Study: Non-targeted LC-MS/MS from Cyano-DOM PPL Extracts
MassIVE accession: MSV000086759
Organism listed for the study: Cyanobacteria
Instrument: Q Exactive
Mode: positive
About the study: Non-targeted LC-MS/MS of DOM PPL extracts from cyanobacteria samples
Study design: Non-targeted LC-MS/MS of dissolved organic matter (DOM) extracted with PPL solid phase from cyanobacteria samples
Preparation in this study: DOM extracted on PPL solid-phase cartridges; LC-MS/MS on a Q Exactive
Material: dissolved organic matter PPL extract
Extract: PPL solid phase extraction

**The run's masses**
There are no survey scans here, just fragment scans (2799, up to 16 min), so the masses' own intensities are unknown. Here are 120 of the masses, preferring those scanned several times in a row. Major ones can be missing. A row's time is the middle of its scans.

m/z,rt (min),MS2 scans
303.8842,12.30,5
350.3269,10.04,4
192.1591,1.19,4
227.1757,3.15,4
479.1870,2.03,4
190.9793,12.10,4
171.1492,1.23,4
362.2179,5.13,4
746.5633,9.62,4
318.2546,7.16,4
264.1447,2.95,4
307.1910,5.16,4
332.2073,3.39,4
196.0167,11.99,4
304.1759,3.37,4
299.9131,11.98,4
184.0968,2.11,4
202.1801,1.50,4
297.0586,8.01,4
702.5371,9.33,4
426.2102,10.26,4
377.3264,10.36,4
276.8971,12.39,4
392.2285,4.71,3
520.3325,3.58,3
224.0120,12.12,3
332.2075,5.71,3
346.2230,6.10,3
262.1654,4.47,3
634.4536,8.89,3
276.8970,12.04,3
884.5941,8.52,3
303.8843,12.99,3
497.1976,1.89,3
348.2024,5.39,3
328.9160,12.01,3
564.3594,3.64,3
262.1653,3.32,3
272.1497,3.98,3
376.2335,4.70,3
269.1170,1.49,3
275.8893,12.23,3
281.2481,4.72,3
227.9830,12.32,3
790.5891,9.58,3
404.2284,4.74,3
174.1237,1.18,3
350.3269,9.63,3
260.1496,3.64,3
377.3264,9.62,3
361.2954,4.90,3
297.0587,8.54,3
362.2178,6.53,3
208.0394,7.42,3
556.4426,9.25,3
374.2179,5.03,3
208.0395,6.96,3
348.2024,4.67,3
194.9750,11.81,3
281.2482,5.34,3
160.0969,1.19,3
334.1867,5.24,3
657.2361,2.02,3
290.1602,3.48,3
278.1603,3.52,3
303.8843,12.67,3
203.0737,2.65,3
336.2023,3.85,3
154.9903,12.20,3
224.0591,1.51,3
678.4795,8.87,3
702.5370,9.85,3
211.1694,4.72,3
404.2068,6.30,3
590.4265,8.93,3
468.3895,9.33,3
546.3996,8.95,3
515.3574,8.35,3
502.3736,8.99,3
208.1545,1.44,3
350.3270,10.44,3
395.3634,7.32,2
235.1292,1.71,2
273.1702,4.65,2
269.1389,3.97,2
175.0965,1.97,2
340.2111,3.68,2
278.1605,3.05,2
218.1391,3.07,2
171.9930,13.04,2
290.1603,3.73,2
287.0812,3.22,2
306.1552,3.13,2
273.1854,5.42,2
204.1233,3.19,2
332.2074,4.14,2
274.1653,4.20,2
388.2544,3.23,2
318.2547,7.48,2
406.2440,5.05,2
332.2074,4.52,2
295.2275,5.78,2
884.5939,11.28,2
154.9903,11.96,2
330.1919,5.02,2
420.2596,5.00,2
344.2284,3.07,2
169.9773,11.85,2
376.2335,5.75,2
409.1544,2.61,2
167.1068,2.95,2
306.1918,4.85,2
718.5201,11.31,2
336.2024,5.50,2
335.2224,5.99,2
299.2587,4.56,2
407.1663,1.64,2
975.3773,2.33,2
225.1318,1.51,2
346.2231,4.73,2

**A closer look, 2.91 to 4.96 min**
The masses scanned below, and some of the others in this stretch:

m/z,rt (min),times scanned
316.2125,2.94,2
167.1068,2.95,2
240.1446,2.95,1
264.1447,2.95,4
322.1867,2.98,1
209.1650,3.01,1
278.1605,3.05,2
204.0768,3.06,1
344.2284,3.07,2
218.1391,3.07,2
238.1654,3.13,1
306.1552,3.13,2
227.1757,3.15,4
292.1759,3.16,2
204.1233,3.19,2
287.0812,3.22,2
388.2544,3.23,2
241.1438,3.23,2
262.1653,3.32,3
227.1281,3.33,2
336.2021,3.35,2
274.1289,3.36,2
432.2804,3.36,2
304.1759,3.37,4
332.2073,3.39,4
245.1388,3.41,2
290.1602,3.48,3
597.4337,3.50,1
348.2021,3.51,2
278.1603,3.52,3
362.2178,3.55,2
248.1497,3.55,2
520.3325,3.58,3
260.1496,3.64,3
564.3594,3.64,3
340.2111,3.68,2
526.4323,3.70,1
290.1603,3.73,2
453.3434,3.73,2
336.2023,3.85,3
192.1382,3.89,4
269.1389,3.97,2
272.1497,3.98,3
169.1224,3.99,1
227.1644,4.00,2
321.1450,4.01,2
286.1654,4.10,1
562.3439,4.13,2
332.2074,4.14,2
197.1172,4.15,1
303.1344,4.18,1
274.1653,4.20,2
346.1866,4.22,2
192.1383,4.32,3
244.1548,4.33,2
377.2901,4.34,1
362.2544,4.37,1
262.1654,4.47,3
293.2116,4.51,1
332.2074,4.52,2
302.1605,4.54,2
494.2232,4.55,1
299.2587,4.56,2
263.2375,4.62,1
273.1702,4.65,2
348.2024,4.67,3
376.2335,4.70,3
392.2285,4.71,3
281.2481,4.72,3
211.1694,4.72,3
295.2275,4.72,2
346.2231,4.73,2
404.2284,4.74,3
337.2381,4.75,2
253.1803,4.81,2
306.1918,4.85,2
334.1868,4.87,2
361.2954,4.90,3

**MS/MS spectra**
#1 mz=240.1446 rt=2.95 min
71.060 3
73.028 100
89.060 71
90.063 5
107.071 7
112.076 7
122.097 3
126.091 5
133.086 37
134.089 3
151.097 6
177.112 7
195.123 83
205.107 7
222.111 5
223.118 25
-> The ion is C9H22NO6+. Confidence 1.00. Likely class: Carboxylic acids and derivatives.
Peak assignments:
m/z 73.028 C3H5O2+
m/z 89.060 C4H9O2+
m/z 107.071 C4H11O3+
m/z 133.086 C6H13O3+
m/z 151.097 C6H15O4+
m/z 177.112 C8H17O4+
m/z 195.123 C8H19O5+
m/z 205.107 C9H17O5+
m/z 223.118 C9H19O6+

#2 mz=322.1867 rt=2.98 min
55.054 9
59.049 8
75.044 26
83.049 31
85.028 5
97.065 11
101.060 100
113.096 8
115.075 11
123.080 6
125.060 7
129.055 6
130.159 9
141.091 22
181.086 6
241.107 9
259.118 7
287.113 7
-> Ion C14H28NO7+, likely [M+NH4]+ of C14H24O7; structure open. Confidence 0.84.
Peak assignments:
m/z 55.054 C4H7+
m/z 59.049 C3H7O+
m/z 75.044 C3H7O2+
m/z 83.049 C5H7O+
m/z 85.028 C4H5O2+
m/z 97.065 C6H9O+
m/z 101.060 C5H9O2+
m/z 113.096 C7H13O+
m/z 115.075 C6H11O2+
m/z 123.080 C8H11O+
m/z 125.060 C7H9O2+
m/z 129.055 C6H9O3+
m/z 141.091 C8H13O2+
m/z 241.107 C12H17O5+
m/z 259.118 C12H19O6+

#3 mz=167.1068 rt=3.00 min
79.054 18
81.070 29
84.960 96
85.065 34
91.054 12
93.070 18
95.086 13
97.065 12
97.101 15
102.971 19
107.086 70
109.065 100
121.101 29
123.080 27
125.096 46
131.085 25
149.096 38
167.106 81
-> The ion is C10H15O2+. Confidence 1.00.
Peak assignments:
m/z 79.054 C6H7+
m/z 81.070 C6H9+
m/z 85.065 C5H9O+
m/z 91.054 C7H7+
m/z 93.070 C7H9+
m/z 95.086 C7H11+
m/z 97.065 C6H9O+
m/z 97.101 C7H13+
m/z 107.086 C8H11+
m/z 109.065 C7H9O+
m/z 121.101 C9H13+
m/z 123.080 C8H11O+
m/z 125.096 C8H13O+
m/z 131.085 C10H11+
m/z 149.096 C10H13O+
m/z 167.106 precursor

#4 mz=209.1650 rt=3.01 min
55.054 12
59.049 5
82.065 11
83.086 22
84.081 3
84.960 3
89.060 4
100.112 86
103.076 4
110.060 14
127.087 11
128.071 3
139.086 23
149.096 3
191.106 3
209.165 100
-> The ion is C12H21N2O+. Confidence 1.00.
Peak assignments:
m/z 55.054 C4H7+
m/z 59.049 C3H7O+
m/z 82.065 C5H8N+
m/z 83.086 C6H11+
m/z 100.112 C6H14N+
m/z 110.060 C6H8NO+
m/z 127.087 C6H11N2O+
m/z 139.086 C7H11N2O+
m/z 209.165 precursor

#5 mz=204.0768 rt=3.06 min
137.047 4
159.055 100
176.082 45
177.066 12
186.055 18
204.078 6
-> Ion C10H10N3O2+, likely [M+H]+ of C10H9N3O2; structure open. Confidence 0.74.
Peak assignments:
m/z 159.055 C9H7N2O+
m/z 176.082 C9H10N3O+
m/z 177.066 C9H9N2O2+
m/z 204.078 precursor

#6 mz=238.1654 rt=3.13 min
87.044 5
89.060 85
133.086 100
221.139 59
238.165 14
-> The ion is C10H24NO5+. Confidence 1.00. Likely class: Organooxygen compounds.
Peak assignments:
m/z 87.044 C4H7O2+
m/z 89.060 C4H9O2+
m/z 133.086 C6H13O3+
m/z 221.139 C10H21O5+
m/z 238.165 precursor

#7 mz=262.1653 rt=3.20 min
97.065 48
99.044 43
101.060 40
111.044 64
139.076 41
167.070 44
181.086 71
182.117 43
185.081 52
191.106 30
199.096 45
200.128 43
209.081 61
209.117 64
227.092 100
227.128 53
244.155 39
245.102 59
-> Ion formula probably C12H24NO5+. Confidence 0.82.
Peak assignments:
m/z 97.065 C6H9O+
m/z 99.044 C5H7O2+
m/z 101.060 C5H9O2+
m/z 111.044 C6H7O2+
m/z 139.076 C8H11O2+
m/z 167.070 C9H11O3+
m/z 181.086 C10H13O3+
m/z 182.117 C10H16NO2+
m/z 185.081 C9H13O4+
m/z 191.106 C12H15O2+
m/z 199.096 C10H15O4+
m/z 200.128 C10H18NO3+
m/z 209.117 C12H17O3+
m/z 227.128 C12H19O4+
m/z 244.155 C12H22NO4+

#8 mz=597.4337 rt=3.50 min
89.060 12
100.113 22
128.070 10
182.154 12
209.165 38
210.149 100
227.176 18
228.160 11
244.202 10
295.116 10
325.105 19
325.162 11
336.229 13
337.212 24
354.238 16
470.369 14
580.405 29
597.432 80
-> Ion C30H57N6O6+, likely [M+H]+ of C30H56N6O6; structure open. Confidence 0.90. Likely class: Fatty Acyls.
Structure candidates for C30H56N6O6 [M+H]+, most likely first:
NC(=O)CCCCC(=O)NCCCCCCNC(=O)CCCCC(=O)NCCCCCCNC(=O)CCCCC(N)=O (in silico), p=0.14
something else, p=0.86
Peak assignments:
m/z 100.113 C6H14N+
m/z 128.070 C6H10NO2+
m/z 182.154 C11H20NO+
m/z 209.165 C12H21N2O+
m/z 210.149 C12H20NO2+
m/z 227.176 C12H23N2O2+
m/z 228.160 C12H22NO3+
m/z 244.202 C12H26N3O2+
m/z 325.162 C13H21N6O4+
m/z 336.229 C18H30N3O3+
m/z 337.212 C18H29N2O4+
m/z 354.238 C18H32N3O4+
m/z 470.369 C24H48N5O4+
m/z 580.405 C30H54N5O6+
m/z 597.432 precursor

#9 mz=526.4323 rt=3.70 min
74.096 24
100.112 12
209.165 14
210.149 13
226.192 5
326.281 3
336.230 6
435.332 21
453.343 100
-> Fragments with one fitting formula: 100.112 C6H14N+, 74.096 C4H12N+.

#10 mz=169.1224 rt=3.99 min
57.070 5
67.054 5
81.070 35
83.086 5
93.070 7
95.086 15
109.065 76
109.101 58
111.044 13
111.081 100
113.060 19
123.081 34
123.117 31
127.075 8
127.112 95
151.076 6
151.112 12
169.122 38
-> The ion is C10H17O2+. Confidence 1.00.
Peak assignments:
m/z 57.070 C4H9+
m/z 67.054 C5H7+
m/z 81.070 C6H9+
m/z 83.086 C6H11+
m/z 93.070 C7H9+
m/z 95.086 C7H11+
m/z 109.065 C7H9O+
m/z 109.101 C8H13+
m/z 111.044 C6H7O2+
m/z 111.081 C7H11O+
m/z 113.060 C6H9O2+
m/z 123.081 C8H11O+
m/z 123.117 C9H15+
m/z 127.075 C7H11O2+
m/z 127.112 C8H15O+
m/z 151.112 C10H15O+
m/z 169.122 precursor

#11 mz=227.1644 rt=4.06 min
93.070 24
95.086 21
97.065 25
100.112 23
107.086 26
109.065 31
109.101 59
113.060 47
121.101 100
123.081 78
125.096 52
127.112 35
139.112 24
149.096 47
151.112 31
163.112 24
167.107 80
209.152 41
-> Ion C13H23O3+, likely [M+H]+ of C13H22O3; structure open. Confidence 0.93.
Peak assignments:
m/z 93.070 C7H9+
m/z 95.086 C7H11+
m/z 97.065 C6H9O+
m/z 107.086 C8H11+
m/z 109.065 C7H9O+
m/z 109.101 C8H13+
m/z 113.060 C6H9O2+
m/z 121.101 C9H13+
m/z 123.081 C8H11O+
m/z 125.096 C8H13O+
m/z 127.112 C8H15O+
m/z 139.112 C9H15O+
m/z 149.096 C10H13O+
m/z 151.112 C10H15O+
m/z 163.112 C11H15O+
m/z 167.107 C10H15O2+
m/z 209.152 C13H21O2+

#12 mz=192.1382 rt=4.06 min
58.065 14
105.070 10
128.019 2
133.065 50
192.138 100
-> The ion is C12H18NO+. Confidence 0.91.
Peak assignments:
m/z 58.065 C3H8N+
m/z 105.070 C8H9+
m/z 133.065 C9H9O+
m/z 192.138 precursor

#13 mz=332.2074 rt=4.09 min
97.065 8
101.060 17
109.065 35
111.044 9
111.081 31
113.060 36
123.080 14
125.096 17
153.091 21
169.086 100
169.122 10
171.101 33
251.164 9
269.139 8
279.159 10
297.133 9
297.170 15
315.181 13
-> The ion is C16H30NO6+. Confidence 0.98.
Peak assignments:
m/z 97.065 C6H9O+
m/z 101.060 C5H9O2+
m/z 109.065 C7H9O+
m/z 111.044 C6H7O2+
m/z 111.081 C7H11O+
m/z 113.060 C6H9O2+
m/z 123.080 C8H11O+
m/z 125.096 C8H13O+
m/z 153.091 C9H13O2+
m/z 169.086 C9H13O3+
m/z 169.122 C10H17O2+
m/z 171.101 C9H15O3+
m/z 251.164 C15H23O3+
m/z 269.139 C14H21O5+
m/z 279.159 C16H23O4+
m/z 297.170 C16H25O5+
m/z 315.181 C16H27O6+

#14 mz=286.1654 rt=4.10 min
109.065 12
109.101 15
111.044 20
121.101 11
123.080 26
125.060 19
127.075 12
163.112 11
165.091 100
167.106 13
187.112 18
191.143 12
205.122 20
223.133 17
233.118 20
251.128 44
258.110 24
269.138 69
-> Ion C14H24NO5+, likely [M+NH4]+ of C14H20O5; structure open. Confidence 0.97.
Peak assignments:
m/z 109.065 C7H9O+
m/z 109.101 C8H13+
m/z 111.044 C6H7O2+
m/z 121.101 C9H13+
m/z 123.080 C8H11O+
m/z 125.060 C7H9O2+
m/z 127.075 C7H11O2+
m/z 163.112 C11H15O+
m/z 165.091 C10H13O2+
m/z 167.106 C10H15O2+
m/z 187.112 C13H15O+
m/z 191.143 C13H19O+
m/z 205.122 C13H17O2+
m/z 223.133 C13H19O3+
m/z 233.118 C14H17O3+
m/z 251.128 C14H19O4+
m/z 269.138 C14H21O5+

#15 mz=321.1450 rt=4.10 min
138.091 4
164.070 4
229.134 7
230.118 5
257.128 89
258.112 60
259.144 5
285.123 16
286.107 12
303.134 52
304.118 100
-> The ion is C16H21N2O5+. Confidence 1.00.
Peak assignments:
m/z 138.091 C8H12NO+
m/z 164.070 C9H10NO2+
m/z 229.134 C14H17N2O+
m/z 230.118 C14H16NO2+
m/z 257.128 C15H17N2O2+
m/z 258.112 C15H16NO3+
m/z 259.144 C15H19N2O2+
m/z 285.123 C16H17N2O3+
m/z 286.107 C16H16NO4+
m/z 303.134 C16H19N2O4+
m/z 304.118 C16H18NO5+

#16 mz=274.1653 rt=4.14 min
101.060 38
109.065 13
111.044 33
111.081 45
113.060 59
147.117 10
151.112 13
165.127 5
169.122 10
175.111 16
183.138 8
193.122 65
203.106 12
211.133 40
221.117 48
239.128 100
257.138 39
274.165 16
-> The ion is C13H24NO5+. Confidence 1.00.
Peak assignments:
m/z 101.060 C5H9O2+
m/z 109.065 C7H9O+
m/z 111.044 C6H7O2+
m/z 111.081 C7H11O+
m/z 113.060 C6H9O2+
m/z 147.117 C11H15+
m/z 151.112 C10H15O+
m/z 165.127 C11H17O+
m/z 169.122 C10H17O2+
m/z 175.111 C12H15O+
m/z 183.138 C11H19O2+
m/z 193.122 C12H17O2+
m/z 203.106 C13H15O2+
m/z 211.133 C12H19O3+
m/z 221.117 C13H17O3+
m/z 239.128 C13H19O4+
m/z 257.138 C13H21O5+
m/z 274.165 precursor

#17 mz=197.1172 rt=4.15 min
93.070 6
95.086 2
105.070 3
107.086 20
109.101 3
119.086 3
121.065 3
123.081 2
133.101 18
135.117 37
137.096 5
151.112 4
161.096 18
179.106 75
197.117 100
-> Neutral formula C11H16O3 ([M+H]+); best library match Loliolide, SMILES CC1(C)CC(O)CC2(C)OC(=O)C=C12. Belongs to Benzofurans.
Peak assignments:
m/z 93.070 C7H9+
m/z 95.086 C7H11+
m/z 105.070 C8H9+
m/z 107.086 C8H11+
m/z 109.101 C8H13+
m/z 119.086 C9H11+
m/z 121.065 C8H9O+
m/z 123.081 C8H11O+
m/z 133.101 C10H13+
m/z 135.117 C10H15+
m/z 137.096 C9H13O+
m/z 151.112 C10H15O+
m/z 161.096 C11H13O+
m/z 179.106 C11H15O2+
m/z 197.117 precursor

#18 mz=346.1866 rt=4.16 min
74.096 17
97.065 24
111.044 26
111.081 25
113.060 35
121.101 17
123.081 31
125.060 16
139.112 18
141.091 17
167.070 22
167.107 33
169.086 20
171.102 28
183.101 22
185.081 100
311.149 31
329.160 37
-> The ion is C16H28NO7+. Confidence 1.00.
Peak assignments:
m/z 97.065 C6H9O+
m/z 111.044 C6H7O2+
m/z 111.081 C7H11O+
m/z 113.060 C6H9O2+
m/z 121.101 C9H13+
m/z 123.081 C8H11O+
m/z 125.060 C7H9O2+
m/z 139.112 C9H15O+
m/z 141.091 C8H13O2+
m/z 167.070 C9H11O3+
m/z 167.107 C10H15O2+
m/z 169.086 C9H13O3+
m/z 171.102 C9H15O3+
m/z 183.101 C10H15O3+
m/z 185.081 C9H13O4+
m/z 311.149 C16H23O6+
m/z 329.160 C16H25O7+

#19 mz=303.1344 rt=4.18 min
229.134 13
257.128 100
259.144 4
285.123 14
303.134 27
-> The ion is C16H19N2O4+. Confidence 1.00.
Peak assignments:
m/z 229.134 C14H17N2O+
m/z 257.128 C15H17N2O2+
m/z 285.123 C16H17N2O3+
m/z 303.134 precursor

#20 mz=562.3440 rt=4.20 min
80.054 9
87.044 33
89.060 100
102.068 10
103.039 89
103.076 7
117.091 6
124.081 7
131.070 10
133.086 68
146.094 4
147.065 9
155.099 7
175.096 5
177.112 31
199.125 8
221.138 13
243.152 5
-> Ion C24H52NO13+, likely [M+NH4]+ of C24H48O13; structure open. Confidence 0.98. Likely class: Carboxylic acids and derivatives.
Structure candidates for C24H48O13 [M+NH4]+, most likely first:
CCOC(=O)COCCOCCOCCOCCOCCOCCOCCOCCOCCOCCO (in silico), p=0.19
COC(=O)CCOCCOCCOCCOCCOCCOCCOCCOCCOCCOCCO, p=0.03
something else, p=0.78
Peak assignments:
m/z 87.044 C4H7O2+
m/z 89.060 C4H9O2+
m/z 103.039 C4H7O3+
m/z 103.076 C5H11O2+
m/z 117.091 C6H13O2+
m/z 131.070 C6H11O3+
m/z 133.086 C6H13O3+
m/z 147.065 C6H11O4+
m/z 175.096 C8H15O4+
m/z 177.112 C8H17O4+
m/z 221.138 C10H21O5+

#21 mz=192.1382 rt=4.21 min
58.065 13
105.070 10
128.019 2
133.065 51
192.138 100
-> The ion is C12H18NO+. Confidence 0.91.
Peak assignments:
m/z 58.065 C3H8N+
m/z 105.070 C8H9+
m/z 133.065 C9H9O+
m/z 192.138 precursor

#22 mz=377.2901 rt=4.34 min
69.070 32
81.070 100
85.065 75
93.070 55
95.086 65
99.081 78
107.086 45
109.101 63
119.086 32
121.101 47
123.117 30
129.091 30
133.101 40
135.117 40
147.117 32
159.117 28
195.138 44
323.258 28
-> Ion formula probably C20H41O6+. Confidence 0.82.
Peak assignments:
m/z 69.070 C5H9+
m/z 81.070 C6H9+
m/z 85.065 C5H9O+
m/z 93.070 C7H9+
m/z 95.086 C7H11+
m/z 99.081 C6H11O+
m/z 107.086 C8H11+
m/z 109.101 C8H13+
m/z 119.086 C9H11+
m/z 121.101 C9H13+
m/z 123.117 C9H15+
m/z 129.091 C7H13O2+
m/z 133.101 C10H13+
m/z 135.117 C10H15+
m/z 147.117 C11H15+
m/z 159.117 C12H15+
m/z 195.138 C12H19O2+
m/z 323.258 C20H35O3+

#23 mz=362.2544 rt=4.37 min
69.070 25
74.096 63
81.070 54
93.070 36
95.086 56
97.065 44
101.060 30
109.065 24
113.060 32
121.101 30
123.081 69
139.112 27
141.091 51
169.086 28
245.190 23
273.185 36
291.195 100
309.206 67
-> The ion is C18H36NO6+. Confidence 1.00.
Peak assignments:
m/z 69.070 C5H9+
m/z 81.070 C6H9+
m/z 93.070 C7H9+
m/z 95.086 C7H11+
m/z 97.065 C6H9O+
m/z 101.060 C5H9O2+
m/z 109.065 C7H9O+
m/z 113.060 C6H9O2+
m/z 121.101 C9H13+
m/z 123.081 C8H11O+
m/z 139.112 C9H15O+
m/z 141.091 C8H13O2+
m/z 169.086 C9H13O3+
m/z 245.190 C17H25O+
m/z 273.185 C18H25O2+
m/z 291.195 C18H27O3+
m/z 309.206 C18H29O4+

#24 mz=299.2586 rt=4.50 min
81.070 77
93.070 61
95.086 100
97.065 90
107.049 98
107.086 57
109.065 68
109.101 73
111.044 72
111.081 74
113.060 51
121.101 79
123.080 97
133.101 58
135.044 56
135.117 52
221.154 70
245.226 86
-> Ion C18H35O3+, likely [M+H]+ of C18H34O3; structure open. Confidence 0.94.
Peak assignments:
m/z 81.070 C6H9+
m/z 93.070 C7H9+
m/z 95.086 C7H11+
m/z 97.065 C6H9O+
m/z 107.049 C7H7O+
m/z 107.086 C8H11+
m/z 109.065 C7H9O+
m/z 109.101 C8H13+
m/z 111.044 C6H7O2+
m/z 111.081 C7H11O+
m/z 113.060 C6H9O2+
m/z 121.101 C9H13+
m/z 123.080 C8H11O+
m/z 133.101 C10H13+
m/z 135.117 C10H15+
m/z 245.226 C18H29+

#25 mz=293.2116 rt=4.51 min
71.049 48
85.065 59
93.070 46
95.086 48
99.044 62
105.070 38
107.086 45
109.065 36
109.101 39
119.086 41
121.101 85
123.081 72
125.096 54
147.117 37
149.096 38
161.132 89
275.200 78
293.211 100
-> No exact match. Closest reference: 5-hydroxyculmorin, CC1(C)C(O)CCC2(C)C3C(O)CC2(C)C(O)C31 ([M+H-H2O]+ 237.1849), shifted by +56.0262 (+C3H4O). Ion formula C18H29O3+. Treat the relationship as a lead only.
Peak assignments:
m/z 85.065 C5H9O+
m/z 93.070 C7H9+
m/z 95.086 C7H11+
m/z 105.070 C8H9+
m/z 107.086 C8H11+
m/z 109.065 C7H9O+
m/z 109.101 C8H13+
m/z 119.086 C9H11+
m/z 121.101 C9H13+
m/z 123.081 C8H11O+
m/z 125.096 C8H13O+
m/z 147.117 C11H15+
m/z 149.096 C10H13O+
m/z 161.132 C12H17+
m/z 275.200 C18H27O2+
m/z 293.211 precursor

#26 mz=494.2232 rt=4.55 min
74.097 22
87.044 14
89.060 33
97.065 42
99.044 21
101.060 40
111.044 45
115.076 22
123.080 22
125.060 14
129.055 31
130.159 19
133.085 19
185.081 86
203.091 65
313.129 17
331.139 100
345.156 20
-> Ion formula probably C21H36NO12+. A better scan would help confirm this. Confidence 0.87.
Peak assignments:
m/z 87.044 C4H7O2+
m/z 89.060 C4H9O2+
m/z 97.065 C6H9O+
m/z 99.044 C5H7O2+
m/z 101.060 C5H9O2+
m/z 111.044 C6H7O2+
m/z 115.076 C6H11O2+
m/z 123.080 C8H11O+
m/z 125.060 C7H9O2+
m/z 129.055 C6H9O3+
m/z 133.085 C6H13O3+
m/z 185.081 C9H13O4+
m/z 203.091 C9H15O5+
m/z 313.129 C15H21O7+
m/z 331.139 C15H23O8+
m/z 345.156 C16H25O8+

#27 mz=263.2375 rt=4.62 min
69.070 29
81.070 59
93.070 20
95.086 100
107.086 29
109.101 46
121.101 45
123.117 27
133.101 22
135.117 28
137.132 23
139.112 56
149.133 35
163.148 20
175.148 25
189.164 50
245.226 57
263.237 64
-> The ion is C18H31O+. Confidence 0.99.
Peak assignments:
m/z 69.070 C5H9+
m/z 81.070 C6H9+
m/z 93.070 C7H9+
m/z 95.086 C7H11+
m/z 107.086 C8H11+
m/z 109.101 C8H13+
m/z 121.101 C9H13+
m/z 123.117 C9H15+
m/z 133.101 C10H13+
m/z 135.117 C10H15+
m/z 137.132 C10H17+
m/z 139.112 C9H15O+
m/z 149.133 C11H17+
m/z 163.148 C12H19+
m/z 175.148 C13H19+
m/z 189.164 C14H21+
m/z 245.226 C18H29+
m/z 263.237 precursor

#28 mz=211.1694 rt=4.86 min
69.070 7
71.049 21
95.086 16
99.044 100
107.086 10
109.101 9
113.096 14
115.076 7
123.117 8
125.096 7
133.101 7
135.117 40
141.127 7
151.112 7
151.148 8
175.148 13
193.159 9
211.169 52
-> The ion is C13H23O2+. Confidence 0.99.
Peak assignments:
m/z 69.070 C5H9+
m/z 71.049 C4H7O+
m/z 95.086 C7H11+
m/z 99.044 C5H7O2+
m/z 107.086 C8H11+
m/z 109.101 C8H13+
m/z 113.096 C7H13O+
m/z 115.076 C6H11O2+
m/z 123.117 C9H15+
m/z 125.096 C8H13O+
m/z 133.101 C10H13+
m/z 135.117 C10H15+
m/z 141.127 C9H17O+
m/z 151.112 C10H15O+
m/z 151.148 C11H19+
m/z 175.148 C13H19+
m/z 193.159 C13H21O+
m/z 211.169 precursor

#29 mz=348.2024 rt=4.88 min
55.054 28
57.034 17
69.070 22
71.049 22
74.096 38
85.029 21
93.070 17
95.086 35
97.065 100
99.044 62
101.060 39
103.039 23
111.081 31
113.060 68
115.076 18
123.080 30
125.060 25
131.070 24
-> The ion is C16H30NO7+. Confidence 0.96.
Peak assignments:
m/z 55.054 C4H7+
m/z 57.034 C3H5O+
m/z 69.070 C5H9+
m/z 71.049 C4H7O+
m/z 85.029 C4H5O2+
m/z 93.070 C7H9+
m/z 95.086 C7H11+
m/z 97.065 C6H9O+
m/z 99.044 C5H7O2+
m/z 101.060 C5H9O2+
m/z 103.039 C4H7O3+
m/z 111.081 C7H11O+
m/z 113.060 C6H9O2+
m/z 115.076 C6H11O2+
m/z 123.080 C8H11O+
m/z 125.060 C7H9O2+
m/z 131.070 C6H11O3+

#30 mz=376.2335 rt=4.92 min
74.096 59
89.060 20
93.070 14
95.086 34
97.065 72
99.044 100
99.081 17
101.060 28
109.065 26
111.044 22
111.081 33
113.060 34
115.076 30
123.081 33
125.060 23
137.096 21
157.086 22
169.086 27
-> The ion is C18H34NO7+. Confidence 0.98.
Peak assignments:
m/z 89.060 C4H9O2+
m/z 93.070 C7H9+
m/z 95.086 C7H11+
m/z 97.065 C6H9O+
m/z 99.044 C5H7O2+
m/z 99.081 C6H11O+
m/z 101.060 C5H9O2+
m/z 109.065 C7H9O+
m/z 111.044 C6H7O2+
m/z 111.081 C7H11O+
m/z 113.060 C6H9O2+
m/z 115.076 C6H11O2+
m/z 123.081 C8H11O+
m/z 125.060 C7H9O2+
m/z 137.096 C9H13O+
m/z 157.086 C8H13O3+
m/z 169.086 C9H13O3+

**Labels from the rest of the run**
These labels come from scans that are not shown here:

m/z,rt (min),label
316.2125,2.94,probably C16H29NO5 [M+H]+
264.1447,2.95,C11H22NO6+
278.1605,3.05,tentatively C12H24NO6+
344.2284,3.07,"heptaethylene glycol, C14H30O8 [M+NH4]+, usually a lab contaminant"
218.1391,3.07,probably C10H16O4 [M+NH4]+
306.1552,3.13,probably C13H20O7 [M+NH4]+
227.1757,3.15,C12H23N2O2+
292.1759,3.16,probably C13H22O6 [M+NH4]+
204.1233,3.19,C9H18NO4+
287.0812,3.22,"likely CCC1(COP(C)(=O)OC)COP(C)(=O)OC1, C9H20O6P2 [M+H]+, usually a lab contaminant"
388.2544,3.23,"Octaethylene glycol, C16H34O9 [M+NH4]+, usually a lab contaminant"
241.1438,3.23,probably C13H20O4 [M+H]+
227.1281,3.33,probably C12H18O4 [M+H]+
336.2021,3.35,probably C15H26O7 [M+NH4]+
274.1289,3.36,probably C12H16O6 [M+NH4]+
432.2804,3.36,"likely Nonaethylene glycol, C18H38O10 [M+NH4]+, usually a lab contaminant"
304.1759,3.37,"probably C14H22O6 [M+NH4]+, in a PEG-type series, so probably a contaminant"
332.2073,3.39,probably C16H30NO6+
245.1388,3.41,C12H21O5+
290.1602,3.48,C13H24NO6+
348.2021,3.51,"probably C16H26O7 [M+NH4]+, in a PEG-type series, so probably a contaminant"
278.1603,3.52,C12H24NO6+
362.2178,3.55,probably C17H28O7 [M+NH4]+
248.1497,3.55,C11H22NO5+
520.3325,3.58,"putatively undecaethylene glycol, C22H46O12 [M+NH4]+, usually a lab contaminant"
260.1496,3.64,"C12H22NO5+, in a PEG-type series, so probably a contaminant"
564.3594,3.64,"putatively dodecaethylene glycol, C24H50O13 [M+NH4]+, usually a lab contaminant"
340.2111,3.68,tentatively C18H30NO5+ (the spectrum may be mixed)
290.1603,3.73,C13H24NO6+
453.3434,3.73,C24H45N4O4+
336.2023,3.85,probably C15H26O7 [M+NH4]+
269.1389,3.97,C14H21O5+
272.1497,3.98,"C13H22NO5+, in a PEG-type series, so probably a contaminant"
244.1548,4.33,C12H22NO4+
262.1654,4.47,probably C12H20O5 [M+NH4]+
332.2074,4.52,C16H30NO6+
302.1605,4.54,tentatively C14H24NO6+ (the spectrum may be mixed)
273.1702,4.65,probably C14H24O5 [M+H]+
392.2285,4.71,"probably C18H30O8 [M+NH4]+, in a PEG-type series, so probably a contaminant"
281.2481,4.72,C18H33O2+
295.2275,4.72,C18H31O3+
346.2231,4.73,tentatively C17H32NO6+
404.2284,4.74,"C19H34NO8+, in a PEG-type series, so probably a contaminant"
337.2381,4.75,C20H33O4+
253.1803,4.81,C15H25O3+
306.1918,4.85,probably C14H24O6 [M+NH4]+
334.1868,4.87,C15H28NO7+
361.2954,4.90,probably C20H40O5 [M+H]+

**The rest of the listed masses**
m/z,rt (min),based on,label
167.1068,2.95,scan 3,C10H15O2+
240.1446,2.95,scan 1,C9H22NO6+
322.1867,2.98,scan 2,probably C14H24O7 [M+NH4]+
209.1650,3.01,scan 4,C12H21N2O+
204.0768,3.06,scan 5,probably C10H9N3O2 [M+H]+
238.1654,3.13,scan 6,C10H24NO5+
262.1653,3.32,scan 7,tentatively C12H24NO5+
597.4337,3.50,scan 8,probably C30H56N6O6 [M+H]+
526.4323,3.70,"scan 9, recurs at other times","not assigned (perhaps background, or a peak's tail)"
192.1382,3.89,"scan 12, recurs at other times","C12H18NO+ (perhaps background, or a peak's tail)"
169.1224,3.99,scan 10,C10H17O2+
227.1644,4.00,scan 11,probably C13H22O3 [M+H]+
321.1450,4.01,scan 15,C16H21N2O5+
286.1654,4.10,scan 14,probably C14H20O5 [M+NH4]+
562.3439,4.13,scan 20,"probably C24H48O13 [M+NH4]+, in a PEG-type series, so probably a contaminant"
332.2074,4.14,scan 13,C16H30NO6+
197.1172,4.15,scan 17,"putatively Loliolide, C11H16O3 [M+H]+"
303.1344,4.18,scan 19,C16H19N2O4+
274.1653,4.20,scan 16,C13H24NO5+
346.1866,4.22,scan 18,C16H28NO7+
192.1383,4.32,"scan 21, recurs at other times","C12H18NO+ (perhaps background, or a peak's tail)"
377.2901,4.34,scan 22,tentatively C20H41O6+
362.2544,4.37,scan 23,C18H36NO6+
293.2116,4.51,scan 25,C18H29O3+
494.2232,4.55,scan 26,tentatively C21H36NO12+
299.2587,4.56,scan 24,probably C18H34O3 [M+H]+
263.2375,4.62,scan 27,C18H31O+
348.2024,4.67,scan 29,"C16H30NO7+, in a PEG-type series, so probably a contaminant"
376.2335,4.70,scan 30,C18H34NO7+
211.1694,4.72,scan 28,C13H23O2+